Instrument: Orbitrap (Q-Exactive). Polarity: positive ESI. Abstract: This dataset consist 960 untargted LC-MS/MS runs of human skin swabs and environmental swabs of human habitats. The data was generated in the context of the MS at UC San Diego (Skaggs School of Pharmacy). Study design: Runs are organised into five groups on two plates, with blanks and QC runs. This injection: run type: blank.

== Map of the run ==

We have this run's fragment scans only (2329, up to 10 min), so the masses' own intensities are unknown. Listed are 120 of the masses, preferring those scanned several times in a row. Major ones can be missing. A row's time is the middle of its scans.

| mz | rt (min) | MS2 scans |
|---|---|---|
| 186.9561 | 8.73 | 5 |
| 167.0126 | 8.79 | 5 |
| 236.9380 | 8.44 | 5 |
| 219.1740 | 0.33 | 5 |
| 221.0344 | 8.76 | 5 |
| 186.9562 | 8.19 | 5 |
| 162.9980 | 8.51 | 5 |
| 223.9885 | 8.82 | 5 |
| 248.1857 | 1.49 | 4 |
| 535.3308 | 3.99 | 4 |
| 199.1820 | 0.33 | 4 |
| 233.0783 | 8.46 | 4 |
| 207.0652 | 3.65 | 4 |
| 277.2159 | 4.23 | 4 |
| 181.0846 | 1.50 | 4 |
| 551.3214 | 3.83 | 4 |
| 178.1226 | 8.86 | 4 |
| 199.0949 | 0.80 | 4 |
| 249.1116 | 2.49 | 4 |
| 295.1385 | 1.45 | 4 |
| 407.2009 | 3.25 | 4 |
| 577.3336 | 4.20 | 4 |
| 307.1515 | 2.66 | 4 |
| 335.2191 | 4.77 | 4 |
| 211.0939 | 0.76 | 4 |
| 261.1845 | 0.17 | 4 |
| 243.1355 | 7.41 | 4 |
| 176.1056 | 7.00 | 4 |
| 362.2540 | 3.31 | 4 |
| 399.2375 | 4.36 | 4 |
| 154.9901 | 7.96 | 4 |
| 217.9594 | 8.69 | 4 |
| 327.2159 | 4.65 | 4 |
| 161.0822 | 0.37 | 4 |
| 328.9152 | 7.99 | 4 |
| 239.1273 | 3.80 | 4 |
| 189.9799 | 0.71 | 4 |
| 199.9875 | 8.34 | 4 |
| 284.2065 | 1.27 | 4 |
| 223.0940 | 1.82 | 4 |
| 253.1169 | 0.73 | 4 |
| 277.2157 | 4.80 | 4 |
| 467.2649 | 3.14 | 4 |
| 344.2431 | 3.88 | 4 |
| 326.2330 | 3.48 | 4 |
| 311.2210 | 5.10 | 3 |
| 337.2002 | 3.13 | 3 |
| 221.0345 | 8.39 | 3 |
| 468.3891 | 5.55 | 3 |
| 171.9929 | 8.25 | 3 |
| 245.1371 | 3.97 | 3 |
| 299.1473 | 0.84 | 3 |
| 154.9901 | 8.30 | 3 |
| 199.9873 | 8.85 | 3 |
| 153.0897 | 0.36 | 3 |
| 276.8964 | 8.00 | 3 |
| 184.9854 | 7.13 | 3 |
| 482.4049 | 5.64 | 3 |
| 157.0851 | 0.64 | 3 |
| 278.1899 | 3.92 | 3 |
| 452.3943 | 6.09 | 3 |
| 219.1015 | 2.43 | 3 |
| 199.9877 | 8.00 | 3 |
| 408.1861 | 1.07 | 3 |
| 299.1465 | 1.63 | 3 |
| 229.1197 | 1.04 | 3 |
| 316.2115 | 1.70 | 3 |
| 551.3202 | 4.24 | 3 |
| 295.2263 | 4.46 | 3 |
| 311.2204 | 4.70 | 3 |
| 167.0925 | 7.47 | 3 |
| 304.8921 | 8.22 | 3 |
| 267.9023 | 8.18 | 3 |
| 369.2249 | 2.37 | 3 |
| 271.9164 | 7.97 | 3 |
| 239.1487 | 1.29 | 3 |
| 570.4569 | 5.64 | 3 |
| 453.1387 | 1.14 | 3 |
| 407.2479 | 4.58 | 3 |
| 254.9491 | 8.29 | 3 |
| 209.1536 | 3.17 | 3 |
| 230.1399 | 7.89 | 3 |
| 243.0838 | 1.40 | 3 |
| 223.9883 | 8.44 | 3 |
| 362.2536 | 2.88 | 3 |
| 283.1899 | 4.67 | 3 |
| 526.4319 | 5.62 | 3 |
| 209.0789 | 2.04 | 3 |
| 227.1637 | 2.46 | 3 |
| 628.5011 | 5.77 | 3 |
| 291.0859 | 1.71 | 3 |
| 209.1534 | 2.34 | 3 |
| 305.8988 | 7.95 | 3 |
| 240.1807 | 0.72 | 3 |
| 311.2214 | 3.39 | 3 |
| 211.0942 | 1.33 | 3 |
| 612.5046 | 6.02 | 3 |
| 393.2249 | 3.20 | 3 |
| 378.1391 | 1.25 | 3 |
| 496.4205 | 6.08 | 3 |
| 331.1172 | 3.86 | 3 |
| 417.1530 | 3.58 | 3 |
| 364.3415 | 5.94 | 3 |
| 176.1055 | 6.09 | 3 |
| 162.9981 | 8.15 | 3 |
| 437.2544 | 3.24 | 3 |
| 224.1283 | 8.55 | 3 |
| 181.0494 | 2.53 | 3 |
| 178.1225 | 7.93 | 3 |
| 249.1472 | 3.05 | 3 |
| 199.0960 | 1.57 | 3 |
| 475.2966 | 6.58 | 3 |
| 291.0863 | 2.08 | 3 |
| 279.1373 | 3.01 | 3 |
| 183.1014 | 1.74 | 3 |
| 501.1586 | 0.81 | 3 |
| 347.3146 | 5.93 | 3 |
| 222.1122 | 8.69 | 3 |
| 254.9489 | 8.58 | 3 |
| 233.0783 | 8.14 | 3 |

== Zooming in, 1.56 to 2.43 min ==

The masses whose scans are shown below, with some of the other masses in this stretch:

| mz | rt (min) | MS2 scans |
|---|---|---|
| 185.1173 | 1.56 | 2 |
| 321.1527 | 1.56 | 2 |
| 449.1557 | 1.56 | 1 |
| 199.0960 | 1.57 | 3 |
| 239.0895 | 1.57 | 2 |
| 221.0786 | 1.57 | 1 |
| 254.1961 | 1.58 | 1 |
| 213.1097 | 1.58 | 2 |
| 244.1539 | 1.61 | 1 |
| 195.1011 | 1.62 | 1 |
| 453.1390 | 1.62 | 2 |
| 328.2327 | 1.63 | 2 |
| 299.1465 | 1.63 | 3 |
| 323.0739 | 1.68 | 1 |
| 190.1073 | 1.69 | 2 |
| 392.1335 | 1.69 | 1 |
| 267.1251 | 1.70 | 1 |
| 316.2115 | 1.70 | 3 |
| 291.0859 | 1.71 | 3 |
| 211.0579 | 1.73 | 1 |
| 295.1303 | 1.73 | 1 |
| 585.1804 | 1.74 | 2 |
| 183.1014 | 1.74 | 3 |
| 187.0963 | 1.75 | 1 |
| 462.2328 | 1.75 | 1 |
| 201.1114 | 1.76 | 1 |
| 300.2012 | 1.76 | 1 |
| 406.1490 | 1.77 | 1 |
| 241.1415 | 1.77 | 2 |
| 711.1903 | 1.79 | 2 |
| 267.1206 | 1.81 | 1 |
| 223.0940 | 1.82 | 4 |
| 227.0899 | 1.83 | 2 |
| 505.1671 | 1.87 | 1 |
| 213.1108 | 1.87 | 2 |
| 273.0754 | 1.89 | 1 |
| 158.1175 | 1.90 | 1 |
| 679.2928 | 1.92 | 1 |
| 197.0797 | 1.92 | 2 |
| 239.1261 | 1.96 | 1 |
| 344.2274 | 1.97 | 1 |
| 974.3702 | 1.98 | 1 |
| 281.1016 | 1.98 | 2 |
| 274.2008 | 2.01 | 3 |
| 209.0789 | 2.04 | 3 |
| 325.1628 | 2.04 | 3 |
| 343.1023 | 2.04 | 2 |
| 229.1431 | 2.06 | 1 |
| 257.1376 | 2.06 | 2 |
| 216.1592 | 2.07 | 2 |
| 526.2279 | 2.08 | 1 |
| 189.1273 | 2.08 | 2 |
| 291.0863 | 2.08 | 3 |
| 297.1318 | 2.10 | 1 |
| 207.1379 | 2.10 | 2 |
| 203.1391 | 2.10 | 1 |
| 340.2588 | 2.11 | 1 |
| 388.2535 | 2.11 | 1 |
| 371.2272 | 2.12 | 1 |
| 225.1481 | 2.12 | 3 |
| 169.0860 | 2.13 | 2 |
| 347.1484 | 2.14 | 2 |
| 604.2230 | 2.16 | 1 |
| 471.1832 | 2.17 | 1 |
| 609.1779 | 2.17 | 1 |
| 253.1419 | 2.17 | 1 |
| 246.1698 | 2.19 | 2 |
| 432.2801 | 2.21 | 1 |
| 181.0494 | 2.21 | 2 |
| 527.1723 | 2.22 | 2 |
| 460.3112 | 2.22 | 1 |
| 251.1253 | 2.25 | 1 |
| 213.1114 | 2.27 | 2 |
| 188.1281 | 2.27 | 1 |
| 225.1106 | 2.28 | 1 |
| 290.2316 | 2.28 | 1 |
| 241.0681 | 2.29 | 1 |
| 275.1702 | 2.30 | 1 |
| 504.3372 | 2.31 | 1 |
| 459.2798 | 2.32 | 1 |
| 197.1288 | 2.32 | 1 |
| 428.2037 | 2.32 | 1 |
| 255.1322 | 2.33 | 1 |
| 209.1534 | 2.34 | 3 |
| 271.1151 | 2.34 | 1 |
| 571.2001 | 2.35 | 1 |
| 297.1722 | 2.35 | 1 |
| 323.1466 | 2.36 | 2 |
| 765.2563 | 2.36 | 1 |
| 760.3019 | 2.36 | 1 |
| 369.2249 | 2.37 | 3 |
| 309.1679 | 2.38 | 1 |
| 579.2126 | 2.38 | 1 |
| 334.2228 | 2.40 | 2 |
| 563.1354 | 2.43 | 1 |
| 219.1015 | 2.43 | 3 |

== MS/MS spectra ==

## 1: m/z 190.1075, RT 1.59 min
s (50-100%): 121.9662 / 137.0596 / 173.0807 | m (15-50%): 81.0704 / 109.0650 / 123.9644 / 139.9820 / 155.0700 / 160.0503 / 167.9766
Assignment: Ion C8H16NO4+, likely [M+NH4]+ of C8H12O4; structure open. Estimated probability 0.97.

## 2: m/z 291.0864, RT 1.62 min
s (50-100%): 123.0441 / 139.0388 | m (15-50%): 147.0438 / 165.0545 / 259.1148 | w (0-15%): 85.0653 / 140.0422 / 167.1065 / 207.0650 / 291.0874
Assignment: [M+H]+ of C15H14O6, probably epicatechin, Oc1cc(O)c2c(c1)OC(c1ccc(O)c(O)c1)C(O)C2. Estimated probability 0.81. Likely class: Flavonoids.
Ranked candidates for C15H14O6 [M+H]+:
  epicatechin, Oc1cc(O)c2c(c1)OC(c1ccc(O)c(O)c1)C(O)C2: 0.81
  Oc1cc(O)c(CC2OC2c2ccc(O)c(O)c2)c(O)c1: 0.03
  none of these: 0.16

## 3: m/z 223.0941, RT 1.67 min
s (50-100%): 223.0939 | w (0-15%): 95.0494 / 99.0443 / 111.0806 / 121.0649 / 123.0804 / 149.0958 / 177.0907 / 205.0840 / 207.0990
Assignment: Neutral losses: H2O to 205.0840. Best ion formula, uncertain: C10H16NaO4+. Estimated probability 0.69.

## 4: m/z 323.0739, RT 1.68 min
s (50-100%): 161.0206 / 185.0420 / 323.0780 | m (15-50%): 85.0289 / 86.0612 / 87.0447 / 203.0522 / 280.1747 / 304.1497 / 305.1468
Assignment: Neutral losses: C6H10O5 to 161.0206. Low-mass fragments fit 87.0447 C4H7O2+, 85.0289 C4H5O2+. Formula: undetermined. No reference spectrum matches.

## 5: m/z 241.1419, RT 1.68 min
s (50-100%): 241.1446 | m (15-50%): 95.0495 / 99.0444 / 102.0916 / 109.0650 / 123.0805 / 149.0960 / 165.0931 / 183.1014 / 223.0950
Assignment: Best ion formula, uncertain: C13H21O4+. This scan alone may not settle the call. Estimated probability 0.88.
Ranked candidates for C13H20O4 [M+H]+:
  tridecane-2,5,8,11-tetrone, CCC(=O)CCC(=O)CCC(=O)CCC(C)=O: 0.08
  tridecane-2,5,8,12-tetrone, CC(=O)CCCC(=O)CCC(=O)CCC(C)=O: 0.05
  tridecane-2,5,9,12-tetrone, CC(=O)CCC(=O)CCCC(=O)CCC(C)=O: 0.05
  none of these: 0.82

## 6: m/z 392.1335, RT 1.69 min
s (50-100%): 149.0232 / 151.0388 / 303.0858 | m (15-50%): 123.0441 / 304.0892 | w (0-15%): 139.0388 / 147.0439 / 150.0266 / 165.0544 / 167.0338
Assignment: Ion C19H22NO8+, likely [M+NH4]+ of C19H18O8; structure open. Estimated probability 0.89.

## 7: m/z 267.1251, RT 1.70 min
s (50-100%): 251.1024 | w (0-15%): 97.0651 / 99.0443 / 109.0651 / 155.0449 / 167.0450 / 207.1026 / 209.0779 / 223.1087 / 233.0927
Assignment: Low-mass fragments fit 109.0651 C7H9O+, 97.0651 C6H9O+. Formula: undetermined. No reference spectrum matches.

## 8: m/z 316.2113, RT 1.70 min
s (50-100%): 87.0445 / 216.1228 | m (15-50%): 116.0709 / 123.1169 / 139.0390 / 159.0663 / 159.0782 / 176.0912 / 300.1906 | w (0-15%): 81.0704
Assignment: Low-mass fragments fit 123.1169 C9H15+, 116.0709 C5H10NO2+, 87.0445 C4H7O2+, 81.0704 C6H9+. Formula candidates: C16H30NO5+ 0.70. Top candidate: [M+H]+ of C16H29NO5. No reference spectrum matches.

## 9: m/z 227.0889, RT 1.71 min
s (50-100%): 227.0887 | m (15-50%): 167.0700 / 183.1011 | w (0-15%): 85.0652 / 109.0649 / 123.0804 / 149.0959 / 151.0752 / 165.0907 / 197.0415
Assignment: Low-mass fragments fit 85.0652 C5H9O+. Formula: undetermined. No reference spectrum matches.

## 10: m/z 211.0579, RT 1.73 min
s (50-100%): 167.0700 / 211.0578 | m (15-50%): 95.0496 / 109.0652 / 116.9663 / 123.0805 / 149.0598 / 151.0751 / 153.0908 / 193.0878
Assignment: Low-mass fragments fit 109.0652 C7H9O+, 95.0496 C6H7O+. Formula: undetermined. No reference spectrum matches.

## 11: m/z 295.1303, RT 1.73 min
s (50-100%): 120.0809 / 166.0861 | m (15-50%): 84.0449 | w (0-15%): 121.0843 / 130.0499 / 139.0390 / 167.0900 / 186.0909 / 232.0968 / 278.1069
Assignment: Low-mass fragments fit 130.0499 C5H8NO3+, 120.0809 C8H10N+, 84.0449 C4H6NO+. Formula: undetermined. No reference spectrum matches.

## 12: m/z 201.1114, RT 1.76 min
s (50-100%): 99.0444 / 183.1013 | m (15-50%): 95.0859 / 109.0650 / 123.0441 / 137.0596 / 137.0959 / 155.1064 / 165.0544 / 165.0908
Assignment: Neutral losses: H2O to 183.1013, 2 H2O to 165.0908, CH2O2 to 155.1064, CH2O2 + H2O to 137.0959. Ion C10H17O4+, likely [M+H]+ of C10H16O4; structure open. Estimated probability 0.88.
Ranked candidates for C10H16O4 [M+H]+:
  6,9-dioxo-decanoic acid, CC(=O)CCC(=O)CCCCC(=O)O: 0.31
  none of these: 0.69

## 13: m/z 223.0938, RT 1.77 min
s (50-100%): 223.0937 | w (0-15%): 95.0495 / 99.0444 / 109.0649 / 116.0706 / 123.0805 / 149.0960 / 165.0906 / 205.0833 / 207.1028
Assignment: Appears at about the same time as scan 12, and together they fit one molecule, C10H16O4, as [M+H]+ there and [M+Na]+ here. That would make the ion C10H16NaO4+.

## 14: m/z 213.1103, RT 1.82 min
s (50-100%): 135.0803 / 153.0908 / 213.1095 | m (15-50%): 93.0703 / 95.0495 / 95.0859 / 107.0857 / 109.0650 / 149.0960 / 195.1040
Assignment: Low-mass fragments fit 149.0960 C10H13O+. Formula: undetermined. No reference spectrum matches.

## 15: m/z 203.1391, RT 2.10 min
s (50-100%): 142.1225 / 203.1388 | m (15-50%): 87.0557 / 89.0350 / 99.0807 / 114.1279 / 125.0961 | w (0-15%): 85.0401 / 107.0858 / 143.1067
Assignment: Ion formula C9H19N2O3+; adduct and structure open. Estimated probability 0.99.

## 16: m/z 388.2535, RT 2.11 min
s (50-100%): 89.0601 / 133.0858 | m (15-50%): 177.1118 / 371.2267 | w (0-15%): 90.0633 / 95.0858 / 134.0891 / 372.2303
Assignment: Neutral losses: NH3 to 371.2267. [M+NH4]+ of C16H34O9, probably Octaethylene glycol, OCCOCCOCCOCCOCCOCCOCCOCCO. Estimated probability 0.90.
Ranked candidates for C16H34O9 [M+NH4]+:
  Octaethylene glycol, OCCOCCOCCOCCOCCOCCOCCOCCO: 0.90
  none of these: 0.10

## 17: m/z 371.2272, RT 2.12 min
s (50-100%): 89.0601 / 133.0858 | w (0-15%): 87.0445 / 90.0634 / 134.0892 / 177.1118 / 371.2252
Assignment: Elutes with scan 16, and together they fit one molecule, C16H34O9, as [M+NH4]+ there and [M+H]+ here. So this ion is probably C16H35O9+.

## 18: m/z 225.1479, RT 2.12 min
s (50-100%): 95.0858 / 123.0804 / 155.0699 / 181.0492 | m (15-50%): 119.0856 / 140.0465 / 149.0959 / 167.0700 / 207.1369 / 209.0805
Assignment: Ion C13H21O3+, likely [M+H]+ of C13H20O3; structure open. Estimated probability 0.96.

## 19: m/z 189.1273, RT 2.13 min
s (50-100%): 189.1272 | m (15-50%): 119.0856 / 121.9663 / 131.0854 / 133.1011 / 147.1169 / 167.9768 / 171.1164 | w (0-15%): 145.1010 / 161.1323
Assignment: Ion formula C13H17O+; adduct and structure open. Estimated probability 1.00.

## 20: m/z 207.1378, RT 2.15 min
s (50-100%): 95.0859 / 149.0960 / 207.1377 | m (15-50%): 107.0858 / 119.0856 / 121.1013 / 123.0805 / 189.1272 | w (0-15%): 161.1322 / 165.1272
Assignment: Appears at about the same time as scan 18, and the two masses fit one molecule, C13H20O3, as [M+H]+ there and [M+H-H2O]+ here. So this ion is probably C13H19O2+.

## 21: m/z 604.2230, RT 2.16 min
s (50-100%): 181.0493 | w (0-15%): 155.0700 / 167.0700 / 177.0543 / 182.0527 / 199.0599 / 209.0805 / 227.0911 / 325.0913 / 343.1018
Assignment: Ion C26H38NO15+, likely [M+NH4]+ of C26H34O15; structure open. Estimated probability 1.00.
Ranked candidates for C26H34O15 [M+NH4]+:
  COc1cc(C(=O)OCC2OC(OC(CO)C(O)c3cc(OC)c(O)c(OC)c3)C(O)C(O)C2O)cc(OC)c1O: 0.45
  COc1cc(C(=O)OCC2OC(Oc3c(OC)cc(C(O)C(O)CO)cc3OC)C(O)C(O)C2O)cc(OC)c1O (in silico): 0.10
  none of these: 0.45

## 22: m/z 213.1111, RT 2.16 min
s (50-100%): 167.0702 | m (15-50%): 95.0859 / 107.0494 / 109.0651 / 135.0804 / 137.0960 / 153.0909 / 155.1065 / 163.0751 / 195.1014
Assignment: Ion C11H17O4+, likely [M+H]+ of C11H16O4; structure open. Estimated probability 0.94. Likely class: Phenols.
Ranked candidates for C11H16O4 [M+H]+:
  4-(3-hydroxypropyl)-2,6-dimethoxyphenol, COc1cc(CCCO)cc(OC)c1O: 0.38
  none of these: 0.62

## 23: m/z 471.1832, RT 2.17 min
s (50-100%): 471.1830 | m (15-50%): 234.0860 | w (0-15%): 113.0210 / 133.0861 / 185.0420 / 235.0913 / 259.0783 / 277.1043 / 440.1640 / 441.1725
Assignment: Ion C20H32NaO11+, likely [M+Na]+ of C20H32O11; structure open. Estimated probability 0.96. Likely class: Benzene and substituted derivatives.
Ranked candidates for C20H32O11 [M+Na]+:
  COc1cc(CCCO)cc(OC)c1OC(CO)COC1OC(CO)C(O)C(O)C1O (in silico): 0.19
  COc1cc(OC(CO)COC2OC(CO)C(O)C(O)C2O)c(OC)cc1CCCO: 0.13
  none of these: 0.68

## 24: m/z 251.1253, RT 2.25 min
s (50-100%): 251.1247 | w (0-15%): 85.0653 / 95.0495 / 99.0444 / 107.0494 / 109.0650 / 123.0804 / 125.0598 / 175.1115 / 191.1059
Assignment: Ion C12H20NaO4+, likely [M+Na]+ of C12H20O4; structure open. Estimated probability 0.75.

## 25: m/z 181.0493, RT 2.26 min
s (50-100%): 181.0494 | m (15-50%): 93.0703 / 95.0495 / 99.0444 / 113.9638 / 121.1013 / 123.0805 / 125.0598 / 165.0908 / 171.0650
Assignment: Neutral losses: C3H2O3 to 95.0495. Ion formula C9H9O4+; adduct and structure open.

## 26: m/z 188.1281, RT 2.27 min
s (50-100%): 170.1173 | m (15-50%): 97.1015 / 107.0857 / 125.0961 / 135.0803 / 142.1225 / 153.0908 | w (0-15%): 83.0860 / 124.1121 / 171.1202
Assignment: Neutral losses: H2O to 170.1173, H2O + NH3 to 153.0908, CH2O2 to 142.1225, CH2O2 + H2O to 124.1121. [M+H]+ of C9H17NO3; best candidate, uncertain: 9-amino-9-oxononanoic acid, NC(=O)CCCCCCCC(=O)O. Estimated probability 0.52. Likely class: Fatty Acyls.
Ranked candidates for C9H17NO3 [M+H]+:
  9-amino-9-oxononanoic acid, NC(=O)CCCCCCCC(=O)O: 0.52
  8-amino-7-oxononanoic acid, CC(N)C(=O)CCCCCC(=O)O: 0.07
  8-amino-2-methyl-8-oxooctanoic acid, CC(CCCCCC(N)=O)C(=O)O: 0.05
  none of these: 0.36

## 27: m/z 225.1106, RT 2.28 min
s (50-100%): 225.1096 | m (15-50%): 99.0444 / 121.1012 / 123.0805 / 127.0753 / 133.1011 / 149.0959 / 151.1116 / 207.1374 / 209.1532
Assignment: Neutral losses: C2H2O3 to 151.1116. Best ion formula, uncertain: C10H18NaO4+. This spectrum alone may not be enough to confirm it. Estimated probability 0.63.

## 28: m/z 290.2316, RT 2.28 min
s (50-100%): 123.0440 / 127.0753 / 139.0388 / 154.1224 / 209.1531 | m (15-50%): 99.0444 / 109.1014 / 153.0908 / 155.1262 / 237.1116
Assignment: Ion C15H32NO4+, likely [M+H]+ of C15H31NO4; structure open. This scan alone may not settle the call. Estimated probability 0.71.

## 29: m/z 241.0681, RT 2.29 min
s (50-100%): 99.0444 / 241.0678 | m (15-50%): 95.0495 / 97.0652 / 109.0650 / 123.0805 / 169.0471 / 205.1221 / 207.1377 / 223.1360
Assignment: Best ion formula, uncertain: C9H14NaO6+. Another ion of the same compound would help confirm this. Estimated probability 0.76.

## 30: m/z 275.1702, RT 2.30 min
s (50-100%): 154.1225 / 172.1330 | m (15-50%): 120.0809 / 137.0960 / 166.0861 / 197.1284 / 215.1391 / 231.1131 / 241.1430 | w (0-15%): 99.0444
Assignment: Formula: undetermined. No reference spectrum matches.

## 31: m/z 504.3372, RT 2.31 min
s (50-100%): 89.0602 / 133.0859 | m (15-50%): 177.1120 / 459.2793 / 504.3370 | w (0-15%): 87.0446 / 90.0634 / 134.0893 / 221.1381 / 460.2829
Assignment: Neutral losses: C2H7N to 459.2793. [M+NH4]+ of C22H46O11; best candidate, uncertain: CCOCCOCCOCCOCCOCCOCCOCCOCCOCCOCCO. Estimated probability 0.63.
Ranked candidates for C22H46O11 [M+NH4]+:
  CCOCCOCCOCCOCCOCCOCCOCCOCCOCCOCCO: 0.63
  OCCOCCOCCOCCOCCCCOCCOCCOCCOCCOCCO: 0.03
  none of these: 0.34

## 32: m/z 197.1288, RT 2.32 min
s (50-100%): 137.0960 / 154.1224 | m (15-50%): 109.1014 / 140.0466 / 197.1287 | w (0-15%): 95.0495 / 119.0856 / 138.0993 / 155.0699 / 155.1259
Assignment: Neutral losses: HNCO to 154.1224. Ion C10H17N2O2+, likely [M+H]+ of C10H16N2O2; structure open. Estimated probability 0.72.

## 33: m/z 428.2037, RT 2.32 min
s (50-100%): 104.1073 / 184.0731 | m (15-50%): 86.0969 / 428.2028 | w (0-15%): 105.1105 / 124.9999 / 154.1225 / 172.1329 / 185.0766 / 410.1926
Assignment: Probably LPC 9:1;O2, C17H34NO9P, as [M+H]+. Estimated probability 0.77.

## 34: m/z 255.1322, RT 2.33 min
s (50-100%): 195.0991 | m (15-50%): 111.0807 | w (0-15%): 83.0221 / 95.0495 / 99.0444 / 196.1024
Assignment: Low-mass fragments fit 111.0807 C7H11O+, 99.0444 C5H7O2+. Formula: undetermined. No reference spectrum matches.

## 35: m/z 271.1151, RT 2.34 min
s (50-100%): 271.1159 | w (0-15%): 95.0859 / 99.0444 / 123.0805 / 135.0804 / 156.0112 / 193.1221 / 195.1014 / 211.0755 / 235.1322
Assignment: Best ion formula, uncertain: C11H20NaO6+. Another ion of the same compound would help confirm this. Estimated probability 0.67.

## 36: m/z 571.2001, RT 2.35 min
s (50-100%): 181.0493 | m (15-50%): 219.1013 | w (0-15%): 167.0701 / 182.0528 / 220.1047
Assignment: Ion C26H35O14+, likely [M+H]+ of C26H34O14; structure open. Estimated probability 0.88.

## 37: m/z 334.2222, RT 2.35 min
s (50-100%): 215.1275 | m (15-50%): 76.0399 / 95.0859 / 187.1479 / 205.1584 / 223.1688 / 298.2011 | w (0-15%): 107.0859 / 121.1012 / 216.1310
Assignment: Neutral losses: 2 H2O to 298.2011. Ion C16H32NO6+, likely [M+H]+ of C16H31NO6; structure open. This scan alone may not settle the call. Estimated probability 0.91.
Ranked candidates for C16H31NO6 [M+H]+:
  O=C(O)CNC(=O)CCCCCCCC(O)C(O)CCCCO (in silico): 0.12
  none of these: 0.88

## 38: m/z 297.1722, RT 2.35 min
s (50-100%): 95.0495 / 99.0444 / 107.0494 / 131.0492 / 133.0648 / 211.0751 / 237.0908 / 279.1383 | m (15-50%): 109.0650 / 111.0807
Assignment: Low-mass fragments fit 111.0807 C7H11O+, 109.0650 C7H9O+, 107.0494 C7H7O+, 95.0495 C6H7O+. Formula candidates: C16H26ClN2O+ 0.12. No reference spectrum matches.

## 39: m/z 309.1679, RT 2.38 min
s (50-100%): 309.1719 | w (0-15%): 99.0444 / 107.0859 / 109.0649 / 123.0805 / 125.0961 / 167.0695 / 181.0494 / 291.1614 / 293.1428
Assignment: Low-mass fragments fit 109.0649 C7H9O+, 107.0859 C8H11+, 99.0444 C5H7O2+. Formula: undetermined. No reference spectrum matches.

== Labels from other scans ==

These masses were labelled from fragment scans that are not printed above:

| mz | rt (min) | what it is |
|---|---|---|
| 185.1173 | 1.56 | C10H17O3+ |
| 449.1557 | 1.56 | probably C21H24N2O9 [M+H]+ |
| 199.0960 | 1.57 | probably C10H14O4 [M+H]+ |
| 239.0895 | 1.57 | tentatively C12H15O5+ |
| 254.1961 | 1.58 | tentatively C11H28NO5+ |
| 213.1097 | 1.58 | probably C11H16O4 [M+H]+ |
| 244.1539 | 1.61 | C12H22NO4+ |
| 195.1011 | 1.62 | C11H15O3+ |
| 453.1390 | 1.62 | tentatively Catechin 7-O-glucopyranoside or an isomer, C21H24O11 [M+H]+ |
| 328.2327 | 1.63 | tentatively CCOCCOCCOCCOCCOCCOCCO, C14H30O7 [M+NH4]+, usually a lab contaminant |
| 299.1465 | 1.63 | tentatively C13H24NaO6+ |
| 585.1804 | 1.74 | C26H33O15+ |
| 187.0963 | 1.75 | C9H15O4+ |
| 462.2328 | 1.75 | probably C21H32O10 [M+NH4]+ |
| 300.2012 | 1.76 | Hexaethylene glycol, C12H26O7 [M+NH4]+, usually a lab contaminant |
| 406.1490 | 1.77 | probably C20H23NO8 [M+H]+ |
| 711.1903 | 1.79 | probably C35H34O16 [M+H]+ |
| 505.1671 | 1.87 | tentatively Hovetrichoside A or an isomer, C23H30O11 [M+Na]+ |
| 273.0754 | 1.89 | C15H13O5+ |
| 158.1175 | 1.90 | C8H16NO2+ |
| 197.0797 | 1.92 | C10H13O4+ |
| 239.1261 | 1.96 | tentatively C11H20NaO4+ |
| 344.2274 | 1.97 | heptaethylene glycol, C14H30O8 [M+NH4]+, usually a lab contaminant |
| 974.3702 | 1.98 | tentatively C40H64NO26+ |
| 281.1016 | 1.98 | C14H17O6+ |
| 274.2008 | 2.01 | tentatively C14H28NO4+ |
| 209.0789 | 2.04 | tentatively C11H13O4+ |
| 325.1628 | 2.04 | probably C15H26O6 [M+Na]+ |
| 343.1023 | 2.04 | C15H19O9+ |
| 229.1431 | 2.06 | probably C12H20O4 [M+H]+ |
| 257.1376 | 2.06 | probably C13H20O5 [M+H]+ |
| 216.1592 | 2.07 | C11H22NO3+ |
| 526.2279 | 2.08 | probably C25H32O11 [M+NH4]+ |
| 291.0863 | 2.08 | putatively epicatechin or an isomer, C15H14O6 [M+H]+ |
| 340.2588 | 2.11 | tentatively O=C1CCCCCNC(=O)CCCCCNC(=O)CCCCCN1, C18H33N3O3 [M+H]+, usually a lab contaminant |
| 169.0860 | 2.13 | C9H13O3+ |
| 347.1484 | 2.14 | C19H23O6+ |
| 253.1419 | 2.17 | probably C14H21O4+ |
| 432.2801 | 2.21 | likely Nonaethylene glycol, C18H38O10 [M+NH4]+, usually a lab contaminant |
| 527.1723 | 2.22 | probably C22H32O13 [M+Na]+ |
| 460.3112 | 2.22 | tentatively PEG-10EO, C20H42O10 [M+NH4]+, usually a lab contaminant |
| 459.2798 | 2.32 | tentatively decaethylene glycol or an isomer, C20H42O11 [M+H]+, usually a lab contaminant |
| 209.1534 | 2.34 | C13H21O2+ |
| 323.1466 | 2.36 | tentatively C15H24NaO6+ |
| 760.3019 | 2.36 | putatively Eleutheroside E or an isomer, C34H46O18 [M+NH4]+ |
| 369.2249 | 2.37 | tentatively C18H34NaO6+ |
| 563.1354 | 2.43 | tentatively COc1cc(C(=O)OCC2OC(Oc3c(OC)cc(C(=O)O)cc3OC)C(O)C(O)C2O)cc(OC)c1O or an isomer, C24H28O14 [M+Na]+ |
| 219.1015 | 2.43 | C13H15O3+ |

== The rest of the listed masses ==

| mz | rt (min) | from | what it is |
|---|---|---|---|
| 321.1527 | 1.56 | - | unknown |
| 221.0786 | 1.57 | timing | probably [M+Na]+ of the molecule that gives 199.0960 (C10H14O4) |
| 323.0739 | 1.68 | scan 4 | unknown |
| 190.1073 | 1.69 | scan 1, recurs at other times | probably C8H12O4 [M+NH4]+ (perhaps background, or a peak's tail) |
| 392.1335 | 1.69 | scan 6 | probably C19H18O8 [M+NH4]+ |
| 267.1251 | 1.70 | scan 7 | unknown |
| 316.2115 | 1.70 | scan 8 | unknown |
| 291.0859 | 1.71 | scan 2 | likely epicatechin, C15H14O6 [M+H]+ |
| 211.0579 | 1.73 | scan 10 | unknown |
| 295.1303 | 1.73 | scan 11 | unknown |
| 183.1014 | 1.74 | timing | probably [M+H-H2O]+ of the molecule that gives 201.1114 (C10H16O4) |
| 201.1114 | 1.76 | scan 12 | probably C10H16O4 [M+H]+ |
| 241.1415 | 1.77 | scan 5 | tentatively C13H21O4+ |
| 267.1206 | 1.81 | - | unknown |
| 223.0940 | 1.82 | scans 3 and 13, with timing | probably [M+Na]+ of the molecule that gives 201.1114 (C10H16O4) |
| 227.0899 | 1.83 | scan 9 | unknown |
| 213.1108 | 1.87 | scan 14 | unknown |
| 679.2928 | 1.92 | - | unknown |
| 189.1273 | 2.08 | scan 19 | C13H17O+ |
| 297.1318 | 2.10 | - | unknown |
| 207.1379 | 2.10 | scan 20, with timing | probably [M+H-H2O]+ of the molecule that gives 225.1481 (C13H20O3) |
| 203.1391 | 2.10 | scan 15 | C9H19N2O3+ |
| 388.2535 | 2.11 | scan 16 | likely Octaethylene glycol, C16H34O9 [M+NH4]+, usually a lab contaminant |
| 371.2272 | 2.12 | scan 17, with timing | probably [M+H]+ of the molecule that gives 388.2535 (likely Octaethylene glycol), usually a lab contaminant |
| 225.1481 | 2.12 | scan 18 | probably C13H20O3 [M+H]+ |
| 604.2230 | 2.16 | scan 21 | probably C26H34O15 [M+NH4]+ |
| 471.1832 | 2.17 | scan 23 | probably C20H32O11 [M+Na]+ |
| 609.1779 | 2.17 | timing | probably [M+Na]+ of the molecule that gives 604.2230 (C26H34O15) |
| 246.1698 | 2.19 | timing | probably [M+NH4]+ of the molecule that gives 251.1253 (C12H20O4) |
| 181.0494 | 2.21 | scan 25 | probably C9H9O4+ |
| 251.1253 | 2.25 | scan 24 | probably C12H20O4 [M+Na]+ |
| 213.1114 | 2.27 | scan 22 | probably C11H16O4 [M+H]+ |
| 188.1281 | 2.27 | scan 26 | tentatively 9-amino-9-oxononanoic acid, C9H17NO3 [M+H]+ |
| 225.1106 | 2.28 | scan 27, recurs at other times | tentatively C10H18NaO4+ (perhaps background, or a peak's tail) |
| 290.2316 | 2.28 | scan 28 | probably C15H31NO4 [M+H]+ |
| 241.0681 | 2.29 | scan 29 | tentatively C9H14NaO6+ |
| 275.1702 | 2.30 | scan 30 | unknown |
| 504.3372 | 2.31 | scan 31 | tentatively CCOCCOCCOCCOCCOCCOCCOCCOCCOCCOCCO, C22H46O11 [M+NH4]+, usually a lab contaminant |
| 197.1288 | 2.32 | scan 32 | probably C10H16N2O2 [M+H]+ |
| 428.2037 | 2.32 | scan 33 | likely LPC 9:1;O2, C17H34NO9P [M+H]+ |
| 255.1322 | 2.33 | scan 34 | unknown |
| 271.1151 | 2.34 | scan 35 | tentatively C11H20NaO6+ |
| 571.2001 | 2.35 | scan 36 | probably C26H34O14 [M+H]+ |
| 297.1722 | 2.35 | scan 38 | unknown |
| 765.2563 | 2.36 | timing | probably [M+Na]+ of the molecule that gives 760.3019 (putatively Eleutheroside E or an isomer) |
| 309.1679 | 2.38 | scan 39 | unknown |
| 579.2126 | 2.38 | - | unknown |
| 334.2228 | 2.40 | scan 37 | probably C16H31NO6 [M+H]+ |

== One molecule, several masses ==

- At 1.57 min, 2 masses probably come from one molecule, C10H14O4: 199.0960 [M+H]+ and 221.0786 [M+Na]+.
- At 1.76 min, 3 masses probably come from one molecule, C10H16O4: 201.1114 [M+H]+, 223.0940 [M+Na]+ and 183.1014 [M+H-H2O]+.
- At 2.11 min, 2 masses probably come from one molecule, likely Octaethylene glycol (C16H34O9), usually a lab contaminant: 388.2535 [M+NH4]+ and 371.2272 [M+H]+.
- At 2.12 min, 2 masses probably come from one molecule, C13H20O3: 225.1481 [M+H]+ and 207.1379 [M+H-H2O]+.
- At 2.16 min, 2 masses probably come from one molecule, C26H34O15: 604.2230 [M+NH4]+ and 609.1779 [M+Na]+.
- At 2.25 min, 2 masses probably come from one molecule, C12H20O4: 251.1253 [M+Na]+ and 246.1698 [M+NH4]+.
- At 2.36 min, 2 masses probably come from one molecule, putatively Eleutheroside E or an isomer (C34H46O18): 760.3019 [M+NH4]+ and 765.2563 [M+Na]+.